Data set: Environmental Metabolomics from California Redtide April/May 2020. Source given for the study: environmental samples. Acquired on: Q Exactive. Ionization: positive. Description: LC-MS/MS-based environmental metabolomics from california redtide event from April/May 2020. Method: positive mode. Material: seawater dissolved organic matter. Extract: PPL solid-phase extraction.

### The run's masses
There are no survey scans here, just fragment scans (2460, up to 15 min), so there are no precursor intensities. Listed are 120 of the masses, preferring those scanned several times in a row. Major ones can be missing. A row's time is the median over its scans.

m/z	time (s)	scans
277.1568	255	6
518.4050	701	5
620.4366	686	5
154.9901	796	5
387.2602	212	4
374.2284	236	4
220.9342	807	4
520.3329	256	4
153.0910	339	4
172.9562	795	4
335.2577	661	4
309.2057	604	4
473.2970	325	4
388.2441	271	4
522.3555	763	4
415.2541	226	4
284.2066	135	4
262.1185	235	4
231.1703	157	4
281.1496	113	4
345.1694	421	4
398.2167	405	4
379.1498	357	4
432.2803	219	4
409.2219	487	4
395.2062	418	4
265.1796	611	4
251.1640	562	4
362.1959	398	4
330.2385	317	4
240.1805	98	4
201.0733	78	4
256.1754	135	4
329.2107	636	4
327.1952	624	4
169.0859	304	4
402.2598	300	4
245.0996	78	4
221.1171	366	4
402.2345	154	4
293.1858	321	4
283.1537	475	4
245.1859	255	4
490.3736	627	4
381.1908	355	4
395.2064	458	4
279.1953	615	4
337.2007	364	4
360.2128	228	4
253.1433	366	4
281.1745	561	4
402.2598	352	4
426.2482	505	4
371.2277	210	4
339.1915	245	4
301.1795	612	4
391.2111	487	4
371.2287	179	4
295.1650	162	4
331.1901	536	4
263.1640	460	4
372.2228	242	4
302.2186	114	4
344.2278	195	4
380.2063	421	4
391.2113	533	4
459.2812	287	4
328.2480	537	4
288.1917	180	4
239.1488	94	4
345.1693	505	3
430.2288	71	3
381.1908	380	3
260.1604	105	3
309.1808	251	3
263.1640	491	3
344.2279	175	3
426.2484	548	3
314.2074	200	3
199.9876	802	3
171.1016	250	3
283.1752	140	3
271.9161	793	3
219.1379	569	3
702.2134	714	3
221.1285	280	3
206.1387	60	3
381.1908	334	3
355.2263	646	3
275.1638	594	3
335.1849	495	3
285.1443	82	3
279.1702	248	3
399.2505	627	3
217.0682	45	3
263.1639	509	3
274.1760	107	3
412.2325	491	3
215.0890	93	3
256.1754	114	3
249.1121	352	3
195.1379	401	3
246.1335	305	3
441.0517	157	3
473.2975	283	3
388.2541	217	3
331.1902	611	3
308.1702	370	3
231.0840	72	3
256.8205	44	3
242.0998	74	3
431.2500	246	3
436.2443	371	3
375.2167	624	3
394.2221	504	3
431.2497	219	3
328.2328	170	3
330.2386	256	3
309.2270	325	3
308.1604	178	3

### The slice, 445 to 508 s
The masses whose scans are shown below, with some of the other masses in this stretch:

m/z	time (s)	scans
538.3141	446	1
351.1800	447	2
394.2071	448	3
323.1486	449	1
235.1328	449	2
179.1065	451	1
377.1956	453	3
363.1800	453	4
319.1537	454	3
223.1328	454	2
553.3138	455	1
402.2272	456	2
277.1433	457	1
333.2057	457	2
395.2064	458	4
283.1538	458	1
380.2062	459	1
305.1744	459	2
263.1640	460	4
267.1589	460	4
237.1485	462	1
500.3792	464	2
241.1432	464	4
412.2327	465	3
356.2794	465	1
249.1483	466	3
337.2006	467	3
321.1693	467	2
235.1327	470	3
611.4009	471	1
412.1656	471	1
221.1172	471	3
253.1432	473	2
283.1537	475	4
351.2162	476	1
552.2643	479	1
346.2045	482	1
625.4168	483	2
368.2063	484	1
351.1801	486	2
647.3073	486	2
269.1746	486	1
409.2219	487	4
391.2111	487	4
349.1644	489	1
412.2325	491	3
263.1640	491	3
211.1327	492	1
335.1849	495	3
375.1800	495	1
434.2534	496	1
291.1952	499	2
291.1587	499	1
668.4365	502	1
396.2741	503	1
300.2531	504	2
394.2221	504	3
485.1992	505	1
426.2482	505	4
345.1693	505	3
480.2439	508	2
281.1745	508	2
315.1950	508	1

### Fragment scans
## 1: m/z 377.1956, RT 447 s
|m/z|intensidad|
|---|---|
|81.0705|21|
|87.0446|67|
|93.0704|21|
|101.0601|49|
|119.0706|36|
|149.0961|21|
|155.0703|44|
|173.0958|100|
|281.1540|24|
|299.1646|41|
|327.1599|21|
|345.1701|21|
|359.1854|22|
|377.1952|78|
Best ion formula, uncertain: C21H29O6+.
Peak assignments: 377.1952 = C21H29O6+ precursor | 359.1854 = C21H27O5+ (H2O lost) | 345.1701 = C20H25O5+ (CH4O lost) | 327.1599 = C20H23O4+ | 299.1646 = C19H23O3+ (C2H6O3 lost) | 281.1540 = C19H21O2+ | 173.0958 = C12H13O+ | 155.0703 = C8H11O3+ | 149.0961 = C10H13O+ | 119.0706 = C5H11O3+ | 101.0601 = C5H9O2+ | 93.0704 = C7H9+ | 87.0446 = C4H7O2+ | 81.0705 = C6H9+

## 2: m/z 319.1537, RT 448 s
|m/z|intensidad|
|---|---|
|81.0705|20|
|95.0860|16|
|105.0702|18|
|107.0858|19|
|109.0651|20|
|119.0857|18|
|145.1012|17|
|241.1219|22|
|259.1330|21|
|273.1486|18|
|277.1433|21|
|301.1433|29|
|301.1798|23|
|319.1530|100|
The ion is C18H23O5+.
Peak assignments: 319.1530 = C18H23O5+ precursor | 301.1433 = C18H21O4+ (H2O lost) | 277.1433 = C16H21O4+ (C2H2O lost) | 273.1486 = C17H21O3+ (CH2O2 lost) | 259.1330 = C16H19O3+ (C2H4O2 lost) | 241.1219 = C16H17O2+ (C2H6O3 lost) | 119.0857 = C9H11+ | 109.0651 = C7H9O+ | 107.0858 = C8H11+ | 105.0702 = C8H9+ | 95.0860 = C7H11+ | 81.0705 = C6H9+
Possible structures for C18H22O5 [M+H]+ (probability): Laurycolactone A, CC1=CC(=O)C2(C)C1CC(=O)C1(C)C3C(=O)OC(C3C)C(O)C21 (0.12) | 3-hydroxy-5,17-dioxo-4,5-secoestra-2,10-diene-3-oic acid, CC12CCC3C(=CC=C(O)C(=O)O)C(=O)CCC3C1CCC2=O (0.03) | something else (0.85)

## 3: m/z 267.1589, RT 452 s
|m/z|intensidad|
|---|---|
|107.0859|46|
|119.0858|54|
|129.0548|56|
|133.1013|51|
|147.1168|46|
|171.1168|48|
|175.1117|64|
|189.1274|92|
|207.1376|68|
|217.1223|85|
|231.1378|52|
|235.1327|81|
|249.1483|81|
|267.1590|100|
The ion is C15H23O4+.
Peak assignments: 267.1590 = C15H23O4+ precursor | 249.1483 = C15H21O3+ (H2O lost) | 235.1327 = C14H19O3+ (CH4O lost) | 231.1378 = C15H19O2+ (2 H2O lost) | 217.1223 = C14H17O2+ | 207.1376 = C13H19O2+ (C2H4O2 lost) | 189.1274 = C13H17O+ (C2H6O3 lost) | 175.1117 = C12H15O+ (C3H8O3 lost) | 171.1168 = C13H15+ | 147.1168 = C11H15+ | 129.0548 = C6H9O3+ | 119.0858 = C9H11+ | 107.0859 = C8H11+

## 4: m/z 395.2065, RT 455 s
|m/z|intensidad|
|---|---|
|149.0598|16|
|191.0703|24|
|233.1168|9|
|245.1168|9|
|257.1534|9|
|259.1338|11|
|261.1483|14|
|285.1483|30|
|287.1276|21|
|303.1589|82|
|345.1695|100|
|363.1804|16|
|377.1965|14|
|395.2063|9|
Likely formula C21H30O7 ([M+H]+, ion C21H31O7+).
Peak assignments: 395.2063 = C21H31O7+ precursor | 377.1965 = C21H29O6+ (H2O lost) | 363.1804 = C20H27O6+ (CH4O lost) | 345.1695 = C20H25O5+ | 303.1589 = C18H23O4+ (C3H8O3 lost) | 285.1483 = C18H21O3+ | 261.1483 = C16H21O3+ | 259.1338 = C16H19O3+ | 257.1534 = C17H21O2+ | 245.1168 = C15H17O3+ | 233.1168 = C14H17O3+ | 191.0703 = C11H11O3+ | 149.0598 = C9H9O2+

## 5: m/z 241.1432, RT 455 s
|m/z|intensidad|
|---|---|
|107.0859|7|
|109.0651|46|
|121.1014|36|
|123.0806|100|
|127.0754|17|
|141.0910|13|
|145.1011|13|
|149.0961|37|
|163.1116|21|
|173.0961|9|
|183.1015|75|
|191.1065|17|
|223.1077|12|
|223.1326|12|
The ion is C13H21O4+.
Peak assignments: 223.1326 = C13H19O3+ (H2O lost) | 191.1065 = C12H15O2+ | 183.1015 = C10H15O3+ (C3H6O lost) | 173.0961 = C12H13O+ | 163.1116 = C11H15O+ (C2H6O3 lost) | 149.0961 = C10H13O+ (C3H8O3 lost) | 141.0910 = C8H13O2+ | 127.0754 = C7H11O2+ | 123.0806 = C8H11O+ | 109.0651 = C7H9O+ | 107.0859 = C8H11+

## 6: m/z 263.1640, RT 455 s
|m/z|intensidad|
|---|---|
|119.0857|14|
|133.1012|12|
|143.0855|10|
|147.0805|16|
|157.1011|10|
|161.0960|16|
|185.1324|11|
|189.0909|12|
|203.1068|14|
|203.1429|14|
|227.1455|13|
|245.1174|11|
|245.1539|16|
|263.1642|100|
The ion is C16H23O3+.
Peak assignments: 263.1642 = C16H23O3+ precursor | 245.1539 = C16H21O2+ (H2O lost) | 203.1429 = C14H19O+ (C2H4O2 lost) | 203.1068 = C13H15O2+ (C3H8O lost) | 189.0909 = C12H13O2+ (C4H10O lost) | 185.1324 = C14H17+ (C2H6O3 lost) | 161.0960 = C11H13O+ | 157.1011 = C12H13+ | 147.0805 = C10H11O+ | 143.0855 = C11H11+ | 119.0857 = C9H11+

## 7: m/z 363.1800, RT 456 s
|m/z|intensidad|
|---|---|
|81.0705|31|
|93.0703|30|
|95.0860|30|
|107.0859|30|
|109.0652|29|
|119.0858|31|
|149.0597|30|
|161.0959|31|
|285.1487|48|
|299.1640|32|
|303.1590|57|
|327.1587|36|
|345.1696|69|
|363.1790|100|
The ion is C20H27O6+.
Peak assignments: 363.1790 = C20H27O6+ precursor | 345.1696 = C20H25O5+ (H2O lost) | 327.1587 = C20H23O4+ (2 H2O lost) | 303.1590 = C18H23O4+ (C2H4O2 lost) | 299.1640 = C19H23O3+ (CH2O2 + H2O lost) | 285.1487 = C18H21O3+ (C2H6O3 lost) | 161.0959 = C11H13O+ | 149.0597 = C9H9O2+ | 119.0858 = C9H11+ | 109.0652 = C7H9O+ | 107.0859 = C8H11+ | 95.0860 = C7H11+ | 93.0703 = C7H9+ | 81.0705 = C6H9+

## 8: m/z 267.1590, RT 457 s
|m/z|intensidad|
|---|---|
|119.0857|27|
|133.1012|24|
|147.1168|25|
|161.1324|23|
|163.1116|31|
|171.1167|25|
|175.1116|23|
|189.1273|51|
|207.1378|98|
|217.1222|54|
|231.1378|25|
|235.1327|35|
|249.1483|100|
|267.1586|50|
The ion is C15H23O4+.
Peak assignments: 267.1586 = C15H23O4+ precursor | 249.1483 = C15H21O3+ (H2O lost) | 235.1327 = C14H19O3+ (CH4O lost) | 231.1378 = C15H19O2+ (2 H2O lost) | 217.1222 = C14H17O2+ | 207.1378 = C13H19O2+ (C2H4O2 lost) | 189.1273 = C13H17O+ (C2H6O3 lost) | 175.1116 = C12H15O+ (C3H8O3 lost) | 171.1167 = C13H15+ | 163.1116 = C11H15O+ | 161.1324 = C12H17+ | 147.1168 = C11H15+ | 119.0857 = C9H11+

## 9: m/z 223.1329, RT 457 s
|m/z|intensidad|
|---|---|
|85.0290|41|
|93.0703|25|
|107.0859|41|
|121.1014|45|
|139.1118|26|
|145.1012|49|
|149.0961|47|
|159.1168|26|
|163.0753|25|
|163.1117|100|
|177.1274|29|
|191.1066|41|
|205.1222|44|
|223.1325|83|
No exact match. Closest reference: Eremofortin B, CC(C)=C1CC2(C)C(=CC1=O)C1OC1C(O)C2C ([M+H]+ 249.1485), shifted by -26.0157 (-C2H2). Likely C13H18O3, observed as [M+H]+. The formula is firmer than the structure.
Peak assignments: 223.1325 = C13H19O3+ precursor | 205.1222 = C13H17O2+ (H2O lost) | 191.1066 = C12H15O2+ (CH4O lost) | 177.1274 = C12H17O+ (CH2O2 lost) | 163.1117 = C11H15O+ (C2H4O2 lost) | 163.0753 = C10H11O2+ (C3H8O lost) | 159.1168 = C12H15+ (CH2O2 + H2O lost) | 149.0961 = C10H13O+ (C3H6O2 lost) | 107.0859 = C8H11+ | 93.0703 = C7H9+

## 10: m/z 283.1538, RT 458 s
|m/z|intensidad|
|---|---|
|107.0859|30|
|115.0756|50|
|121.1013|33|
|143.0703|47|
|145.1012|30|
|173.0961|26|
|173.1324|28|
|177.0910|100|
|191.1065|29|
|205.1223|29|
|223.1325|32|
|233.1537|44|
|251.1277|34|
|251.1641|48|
The ion is C15H23O5+.
Peak assignments: 251.1277 = C14H19O4+ (CH4O lost) | 223.1325 = C13H19O3+ (C2H4O2 lost) | 205.1223 = C13H17O2+ (C2H6O3 lost) | 191.1065 = C12H15O2+ (C3H8O3 lost) | 177.0910 = C11H13O2+ | 173.1324 = C13H17+ | 173.0961 = C12H13O+ | 143.0703 = C7H11O3+ | 115.0756 = C6H11O2+ | 107.0859 = C8H11+

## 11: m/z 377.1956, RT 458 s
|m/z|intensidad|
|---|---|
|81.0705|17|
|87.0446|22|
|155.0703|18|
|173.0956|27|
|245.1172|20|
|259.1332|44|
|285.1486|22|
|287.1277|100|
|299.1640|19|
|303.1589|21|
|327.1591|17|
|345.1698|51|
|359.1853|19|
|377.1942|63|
The ion is C21H29O6+.
Peak assignments: 377.1942 = C21H29O6+ precursor | 359.1853 = C21H27O5+ (H2O lost) | 345.1698 = C20H25O5+ (CH4O lost) | 327.1591 = C20H23O4+ | 303.1589 = C18H23O4+ (C3H6O2 lost) | 299.1640 = C19H23O3+ (C2H6O3 lost) | 287.1277 = C17H19O4+ (C4H10O2 lost) | 285.1486 = C18H21O3+ (C3H8O3 lost) | 259.1332 = C16H19O3+ | 245.1172 = C15H17O3+ | 173.0956 = C12H13O+ | 155.0703 = C8H11O3+ | 87.0446 = C4H7O2+ | 81.0705 = C6H9+

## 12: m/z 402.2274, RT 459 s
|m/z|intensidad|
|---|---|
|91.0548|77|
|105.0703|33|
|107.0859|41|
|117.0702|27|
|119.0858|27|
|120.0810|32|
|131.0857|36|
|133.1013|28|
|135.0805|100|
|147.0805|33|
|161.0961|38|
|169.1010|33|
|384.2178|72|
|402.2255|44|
The ion is C23H32NO5+.
Peak assignments: 402.2255 = C23H32NO5+ precursor | 384.2178 = C23H30NO4+ (H2O lost) | 169.1010 = C13H13+ | 161.0961 = C11H13O+ | 147.0805 = C10H11O+ | 120.0810 = C8H10N+ | 119.0858 = C9H11+ | 117.0702 = C9H9+ | 107.0859 = C8H11+ | 105.0703 = C8H9+ | 91.0548 = C7H7+

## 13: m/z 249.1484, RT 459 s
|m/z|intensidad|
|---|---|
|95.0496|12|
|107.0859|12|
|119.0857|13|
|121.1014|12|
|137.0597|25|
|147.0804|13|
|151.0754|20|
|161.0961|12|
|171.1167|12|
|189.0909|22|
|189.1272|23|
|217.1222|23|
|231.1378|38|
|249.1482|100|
The ion is C15H21O3+.
Peak assignments: 249.1482 = C15H21O3+ precursor | 231.1378 = C15H19O2+ (H2O lost) | 217.1222 = C14H17O2+ (CH4O lost) | 189.1272 = C13H17O+ (C2H4O2 lost) | 189.0909 = C12H13O2+ (C3H8O lost) | 171.1167 = C13H15+ (C2H6O3 lost) | 161.0961 = C11H13O+ (C4H8O2 lost) | 151.0754 = C9H11O2+ (C6H10O lost) | 147.0804 = C10H11O+ | 137.0597 = C8H9O2+ | 119.0857 = C9H11+ | 107.0859 = C8H11+ | 95.0496 = C6H7O+

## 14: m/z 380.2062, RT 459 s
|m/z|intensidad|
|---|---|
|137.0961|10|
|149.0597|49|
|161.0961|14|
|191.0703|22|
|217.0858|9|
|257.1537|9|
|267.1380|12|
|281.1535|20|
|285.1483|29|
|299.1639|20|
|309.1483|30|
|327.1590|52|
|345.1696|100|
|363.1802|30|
Likely formula C20H26O6 ([M+NH4]+, ion C20H30NO6+).
Peak assignments: 363.1802 = C20H27O6+ (NH3 lost) | 345.1696 = C20H25O5+ (H2O + NH3 lost) | 327.1590 = C20H23O4+ (2 H2O + NH3 lost) | 309.1483 = C20H21O3+ | 299.1639 = C19H23O3+ | 285.1483 = C18H21O3+ | 281.1535 = C19H21O2+ | 267.1380 = C18H19O2+ | 257.1537 = C17H21O2+ | 217.0858 = C13H13O3+ | 191.0703 = C11H11O3+ | 161.0961 = C11H13O+ | 149.0597 = C9H9O2+ | 137.0961 = C9H13O+

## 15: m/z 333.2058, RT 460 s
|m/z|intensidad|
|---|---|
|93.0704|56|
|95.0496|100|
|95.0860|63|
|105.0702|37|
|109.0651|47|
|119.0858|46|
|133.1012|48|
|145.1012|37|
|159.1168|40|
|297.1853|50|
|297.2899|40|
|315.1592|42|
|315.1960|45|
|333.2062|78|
Likely formula C20H28O4 ([M+H]+, ion C20H29O4+).
Peak assignments: 333.2062 = C20H29O4+ precursor | 315.1960 = C20H27O3+ (H2O lost) | 297.1853 = C20H25O2+ (2 H2O lost) | 159.1168 = C12H15+ | 119.0858 = C9H11+ | 109.0651 = C7H9O+ | 105.0702 = C8H9+ | 95.0860 = C7H11+ | 95.0496 = C6H7O+ | 93.0704 = C7H9+

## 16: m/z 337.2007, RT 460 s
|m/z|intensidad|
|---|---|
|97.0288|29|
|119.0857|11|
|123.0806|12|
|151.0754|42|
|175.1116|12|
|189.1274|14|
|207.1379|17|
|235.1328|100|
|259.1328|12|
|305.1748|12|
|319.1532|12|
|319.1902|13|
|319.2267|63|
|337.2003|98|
The ion is C19H29O5+.
Peak assignments: 337.2003 = C19H29O5+ precursor | 319.1902 = C19H27O4+ (H2O lost) | 305.1748 = C18H25O4+ (CH4O lost) | 259.1328 = C16H19O3+ | 235.1328 = C14H19O3+ | 207.1379 = C13H19O2+ | 189.1274 = C13H17O+ | 175.1116 = C12H15O+ | 151.0754 = C9H11O2+ | 123.0806 = C8H11O+ | 119.0857 = C9H11+ | 97.0288 = C5H5O2+

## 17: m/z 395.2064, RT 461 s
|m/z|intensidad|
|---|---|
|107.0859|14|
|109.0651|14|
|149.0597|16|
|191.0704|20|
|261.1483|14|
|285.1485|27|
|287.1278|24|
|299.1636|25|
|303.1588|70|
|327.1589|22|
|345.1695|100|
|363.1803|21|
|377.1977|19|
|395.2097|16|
Likely formula C21H30O7 ([M+H]+, ion C21H31O7+).
Peak assignments: 395.2097 = C21H31O7+ precursor | 363.1803 = C20H27O6+ (CH4O lost) | 345.1695 = C20H25O5+ | 327.1589 = C20H23O4+ | 303.1588 = C18H23O4+ (C3H8O3 lost) | 299.1636 = C19H23O3+ | 285.1485 = C18H21O3+ | 261.1483 = C16H21O3+ | 191.0704 = C11H11O3+ | 149.0597 = C9H9O2+ | 109.0651 = C7H9O+ | 107.0859 = C8H11+

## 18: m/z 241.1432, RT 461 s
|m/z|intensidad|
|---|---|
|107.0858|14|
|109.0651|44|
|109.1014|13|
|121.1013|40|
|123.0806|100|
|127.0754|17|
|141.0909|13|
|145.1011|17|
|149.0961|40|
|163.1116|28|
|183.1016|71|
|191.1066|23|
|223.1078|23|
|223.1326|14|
The ion is C13H21O4+.
Peak assignments: 223.1326 = C13H19O3+ (H2O lost) | 191.1066 = C12H15O2+ | 183.1016 = C10H15O3+ (C3H6O lost) | 163.1116 = C11H15O+ (C2H6O3 lost) | 149.0961 = C10H13O+ (C3H8O3 lost) | 141.0909 = C8H13O2+ | 127.0754 = C7H11O2+ | 123.0806 = C8H11O+ | 109.1014 = C8H13+ | 109.0651 = C7H9O+ | 107.0858 = C8H11+

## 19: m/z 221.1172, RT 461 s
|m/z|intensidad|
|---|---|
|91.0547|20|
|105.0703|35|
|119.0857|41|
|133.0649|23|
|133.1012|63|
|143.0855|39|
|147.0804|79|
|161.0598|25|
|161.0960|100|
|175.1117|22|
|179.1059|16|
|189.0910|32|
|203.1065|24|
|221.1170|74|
The ion is C13H17O3+.
Peak assignments: 221.1170 = C13H17O3+ precursor | 203.1065 = C13H15O2+ (H2O lost) | 189.0910 = C12H13O2+ (CH4O lost) | 179.1059 = C11H15O2+ (C2H2O lost) | 175.1117 = C12H15O+ (CH2O2 lost) | 161.0960 = C11H13O+ (C2H4O2 lost) | 161.0598 = C10H9O2+ (C3H8O lost) | 147.0804 = C10H11O+ (C3H6O2 lost) | 143.0855 = C11H11+ (C2H6O3 lost) | 133.0649 = C9H9O+ (C4H8O2 lost) | 119.0857 = C9H11+ | 105.0703 = C8H9+ | 91.0547 = C7H7+

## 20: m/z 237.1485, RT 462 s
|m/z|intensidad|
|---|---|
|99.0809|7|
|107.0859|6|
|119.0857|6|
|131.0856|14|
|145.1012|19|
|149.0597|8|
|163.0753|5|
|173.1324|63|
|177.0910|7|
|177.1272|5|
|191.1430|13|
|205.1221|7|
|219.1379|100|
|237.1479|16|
Likely formula C14H20O3 ([M+H]+, ion C14H21O3+).
Peak assignments: 237.1479 = C14H21O3+ precursor | 219.1379 = C14H19O2+ (H2O lost) | 205.1221 = C13H17O2+ (CH4O lost) | 191.1430 = C13H19O+ (CH2O2 lost) | 177.1272 = C12H17O+ (C2H4O2 lost) | 177.0910 = C11H13O2+ (C3H8O lost) | 173.1324 = C13H17+ (CH2O2 + H2O lost) | 163.0753 = C10H11O2+ (C4H10O lost) | 149.0597 = C9H9O2+ (C5H12O lost) | 119.0857 = C9H11+ | 107.0859 = C8H11+ | 99.0809 = C6H11O+

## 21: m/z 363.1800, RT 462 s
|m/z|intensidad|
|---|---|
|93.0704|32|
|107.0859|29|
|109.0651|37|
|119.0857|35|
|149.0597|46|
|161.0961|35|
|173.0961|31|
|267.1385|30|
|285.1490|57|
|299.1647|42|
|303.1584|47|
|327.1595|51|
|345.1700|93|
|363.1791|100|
The ion is C20H27O6+.
Peak assignments: 363.1791 = C20H27O6+ precursor | 345.1700 = C20H25O5+ (H2O lost) | 327.1595 = C20H23O4+ (2 H2O lost) | 303.1584 = C18H23O4+ (C2H4O2 lost) | 299.1647 = C19H23O3+ (CH2O2 + H2O lost) | 285.1490 = C18H21O3+ (C2H6O3 lost) | 267.1385 = C18H19O2+ | 173.0961 = C12H13O+ | 161.0961 = C11H13O+ | 149.0597 = C9H9O2+ | 119.0857 = C9H11+ | 109.0651 = C7H9O+ | 107.0859 = C8H11+ | 93.0704 = C7H9+

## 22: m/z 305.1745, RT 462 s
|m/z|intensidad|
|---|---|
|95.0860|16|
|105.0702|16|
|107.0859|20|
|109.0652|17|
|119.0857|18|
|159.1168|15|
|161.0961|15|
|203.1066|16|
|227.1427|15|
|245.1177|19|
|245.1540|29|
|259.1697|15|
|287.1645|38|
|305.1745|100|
The ion is C18H25O4+.
Peak assignments: 305.1745 = C18H25O4+ precursor | 287.1645 = C18H23O3+ (H2O lost) | 259.1697 = C17H23O2+ (CH2O2 lost) | 245.1540 = C16H21O2+ (C2H4O2 lost) | 245.1177 = C15H17O3+ (C3H8O lost) | 227.1427 = C16H19O+ (C2H6O3 lost) | 203.1066 = C13H15O2+ | 161.0961 = C11H13O+ | 159.1168 = C12H15+ | 119.0857 = C9H11+ | 109.0652 = C7H9O+ | 107.0859 = C8H11+ | 105.0702 = C8H9+ | 95.0860 = C7H11+

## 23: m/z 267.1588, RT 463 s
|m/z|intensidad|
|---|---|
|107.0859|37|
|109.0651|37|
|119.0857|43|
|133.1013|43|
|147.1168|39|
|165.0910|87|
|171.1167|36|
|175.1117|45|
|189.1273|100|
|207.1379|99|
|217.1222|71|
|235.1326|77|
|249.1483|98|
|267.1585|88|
The ion is C15H23O4+.
Peak assignments: 267.1585 = C15H23O4+ precursor | 249.1483 = C15H21O3+ (H2O lost) | 235.1326 = C14H19O3+ (CH4O lost) | 217.1222 = C14H17O2+ | 207.1379 = C13H19O2+ (C2H4O2 lost) | 189.1273 = C13H17O+ (C2H6O3 lost) | 175.1117 = C12H15O+ (C3H8O3 lost) | 171.1167 = C13H15+ | 165.0910 = C10H13O2+ | 147.1168 = C11H15+ | 119.0857 = C9H11+ | 109.0651 = C7H9O+ | 107.0859 = C8H11+
Possible structures (probability): CC1=COC2OC3(C)CCC4C(C)CCC1C24OO3 as [M+H]+ (0.04) | COC12CCC(C)(CC3OC(=O)CC3C=CC1C)O2 as [M+H]+ (0.04) | Dihydroartemisinin, CC1CCC2C(C)C(O)OC3OC4(C)CCC1C32OO4 as [M+H-H2O]+ (0.03) | something else (0.89)

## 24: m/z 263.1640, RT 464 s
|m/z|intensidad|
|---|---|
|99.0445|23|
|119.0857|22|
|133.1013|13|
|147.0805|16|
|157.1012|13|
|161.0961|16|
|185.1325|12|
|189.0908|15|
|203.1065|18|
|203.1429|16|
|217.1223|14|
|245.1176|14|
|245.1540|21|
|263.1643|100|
The ion is C16H23O3+.
Peak assignments: 263.1643 = C16H23O3+ precursor | 245.1540 = C16H21O2+ (H2O lost) | 217.1223 = C14H17O2+ (C2H6O lost) | 203.1429 = C14H19O+ (C2H4O2 lost) | 203.1065 = C13H15O2+ (C3H8O lost) | 189.0908 = C12H13O2+ (C4H10O lost) | 185.1325 = C14H17+ (C2H6O3 lost) | 161.0961 = C11H13O+ | 157.1012 = C12H13+ | 147.0805 = C10H11O+ | 119.0857 = C9H11+ | 99.0445 = C5H7O2+

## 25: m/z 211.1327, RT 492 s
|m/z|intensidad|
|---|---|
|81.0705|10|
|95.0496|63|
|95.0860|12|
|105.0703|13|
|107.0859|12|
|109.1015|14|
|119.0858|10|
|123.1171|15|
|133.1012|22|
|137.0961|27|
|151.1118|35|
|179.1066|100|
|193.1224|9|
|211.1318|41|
The ion is C12H19O3+.
Peak assignments: 211.1318 = C12H19O3+ precursor | 193.1224 = C12H17O2+ (H2O lost) | 179.1066 = C11H15O2+ (CH4O lost) | 151.1118 = C10H15O+ (C2H4O2 lost) | 137.0961 = C9H13O+ (C3H6O2 lost) | 123.1171 = C9H15+ (C3H4O3 lost) | 119.0858 = C9H11+ (C3H8O3 lost) | 109.1015 = C8H13+ | 107.0859 = C8H11+ | 105.0703 = C8H9+ | 95.0860 = C7H11+ | 95.0496 = C6H7O+ | 81.0705 = C6H9+

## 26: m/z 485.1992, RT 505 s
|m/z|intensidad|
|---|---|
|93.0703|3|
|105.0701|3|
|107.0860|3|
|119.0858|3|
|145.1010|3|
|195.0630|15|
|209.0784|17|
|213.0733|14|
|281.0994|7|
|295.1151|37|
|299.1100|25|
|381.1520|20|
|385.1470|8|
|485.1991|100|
Likely formula C21H34O11 ([M+Na]+, ion C21H34NaO11+).
Peak assignments: 485.1991 = C21H34NaO11+ precursor | 385.1470 = C16H26NaO9+ | 381.1520 = C17H26NaO8+ | 299.1100 = C12H20NaO7+ | 295.1151 = C13H20NaO6+ | 281.0994 = C12H18NaO6+ | 213.0733 = C8H14NaO5+ | 209.0784 = C9H14NaO4+ | 195.0630 = C8H12NaO4+ | 119.0858 = C9H11+ | 107.0860 = C8H11+ | 105.0701 = C8H9+ | 93.0703 = C7H9+
Possible structures for C21H34O11 [M+Na]+ (probability): COC(=O)CC(C)OC(=O)CC(C)OC(=O)CC(C)OC(=O)CC(C)OC(=O)CC(C)O (in silico) (0.23) | something else (0.77)

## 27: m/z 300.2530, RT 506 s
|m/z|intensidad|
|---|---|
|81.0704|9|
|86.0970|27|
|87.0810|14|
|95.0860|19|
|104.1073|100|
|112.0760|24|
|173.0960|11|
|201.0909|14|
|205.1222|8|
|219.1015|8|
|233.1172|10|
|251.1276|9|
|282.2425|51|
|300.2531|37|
Likely formula C17H33NO3 ([M+H]+, ion C17H34NO3+).
Peak assignments: 300.2531 = C17H34NO3+ precursor | 282.2425 = C17H32NO2+ (H2O lost) | 112.0760 = C6H10NO+ | 104.1073 = C5H14NO+ | 95.0860 = C7H11+ | 87.0810 = C5H11O+ | 86.0970 = C5H12N+ | 81.0704 = C6H9+

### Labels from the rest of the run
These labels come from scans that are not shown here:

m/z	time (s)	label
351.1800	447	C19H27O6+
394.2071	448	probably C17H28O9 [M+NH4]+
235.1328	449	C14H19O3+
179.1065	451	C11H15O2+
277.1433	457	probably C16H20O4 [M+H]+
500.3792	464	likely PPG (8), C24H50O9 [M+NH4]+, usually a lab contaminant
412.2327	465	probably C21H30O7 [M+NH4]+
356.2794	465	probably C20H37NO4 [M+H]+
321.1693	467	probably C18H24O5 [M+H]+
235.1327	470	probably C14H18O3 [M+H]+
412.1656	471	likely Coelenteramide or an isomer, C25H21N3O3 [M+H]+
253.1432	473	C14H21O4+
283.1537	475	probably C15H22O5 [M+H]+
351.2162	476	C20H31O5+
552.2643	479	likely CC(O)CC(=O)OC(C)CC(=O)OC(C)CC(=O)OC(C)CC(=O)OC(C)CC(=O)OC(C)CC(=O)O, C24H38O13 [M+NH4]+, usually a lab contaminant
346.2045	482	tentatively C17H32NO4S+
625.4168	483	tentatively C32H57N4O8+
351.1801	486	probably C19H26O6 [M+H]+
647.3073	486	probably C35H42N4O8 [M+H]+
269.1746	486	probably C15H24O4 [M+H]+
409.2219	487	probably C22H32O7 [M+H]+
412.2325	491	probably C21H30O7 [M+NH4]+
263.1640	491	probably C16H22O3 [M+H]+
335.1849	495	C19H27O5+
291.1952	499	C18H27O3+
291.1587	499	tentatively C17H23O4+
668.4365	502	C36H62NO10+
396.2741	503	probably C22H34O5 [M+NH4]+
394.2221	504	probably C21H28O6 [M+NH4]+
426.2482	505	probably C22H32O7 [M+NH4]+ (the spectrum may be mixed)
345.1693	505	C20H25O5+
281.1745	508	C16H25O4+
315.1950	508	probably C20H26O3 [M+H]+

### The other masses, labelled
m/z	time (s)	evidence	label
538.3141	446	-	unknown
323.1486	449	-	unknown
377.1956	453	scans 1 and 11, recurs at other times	tentatively C21H29O6+ (perhaps background, or a peak's tail)
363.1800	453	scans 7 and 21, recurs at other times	C20H27O6+ (perhaps background, or a peak's tail)
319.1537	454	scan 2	C18H23O5+
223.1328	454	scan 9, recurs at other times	probably C13H18O3 [M+H]+ (perhaps background, or a peak's tail)
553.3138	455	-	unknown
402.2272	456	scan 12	C23H32NO5+
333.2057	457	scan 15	probably C20H28O4 [M+H]+
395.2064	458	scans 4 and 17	probably C21H30O7 [M+H]+
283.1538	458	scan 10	C15H23O5+
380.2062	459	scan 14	probably C20H26O6 [M+NH4]+
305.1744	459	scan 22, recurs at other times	C18H25O4+ (perhaps background, or a peak's tail)
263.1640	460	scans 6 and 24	C16H23O3+
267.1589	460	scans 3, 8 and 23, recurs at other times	C15H23O4+ (perhaps background, or a peak's tail)
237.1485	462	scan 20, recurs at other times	probably C14H20O3 [M+H]+ (perhaps background, or a peak's tail)
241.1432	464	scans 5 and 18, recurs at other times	C13H21O4+ (perhaps background, or a peak's tail)
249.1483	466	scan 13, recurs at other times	C15H21O3+ (perhaps background, or a peak's tail)
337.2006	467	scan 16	C19H29O5+
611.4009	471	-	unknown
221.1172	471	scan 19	C13H17O3+
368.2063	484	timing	probably [M+NH4]+ of the molecule that gives 351.1801 (C19H26O6)
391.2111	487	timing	probably [M+H-H2O]+ of the molecule that gives 409.2219 (C22H32O7)
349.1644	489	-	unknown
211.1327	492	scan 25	C12H19O3+
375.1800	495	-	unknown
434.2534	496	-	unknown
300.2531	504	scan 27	probably C17H33NO3 [M+H]+
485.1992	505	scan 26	probably C21H34O11 [M+Na]+
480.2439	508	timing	probably [M+NH4]+ of the molecule that gives 485.1992 (C21H34O11)

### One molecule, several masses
- At 486 s, 2 masses probably come from one molecule, C19H26O6: 351.1801 [M+H]+ and 368.2063 [M+NH4]+.
- At 487 s, 2 masses probably come from one molecule, C22H32O7: 409.2219 [M+H]+ and 391.2111 [M+H-H2O]+.
- At 505 s, 2 masses probably come from one molecule, C21H34O11: 485.1992 [M+Na]+ and 480.2439 [M+NH4]+.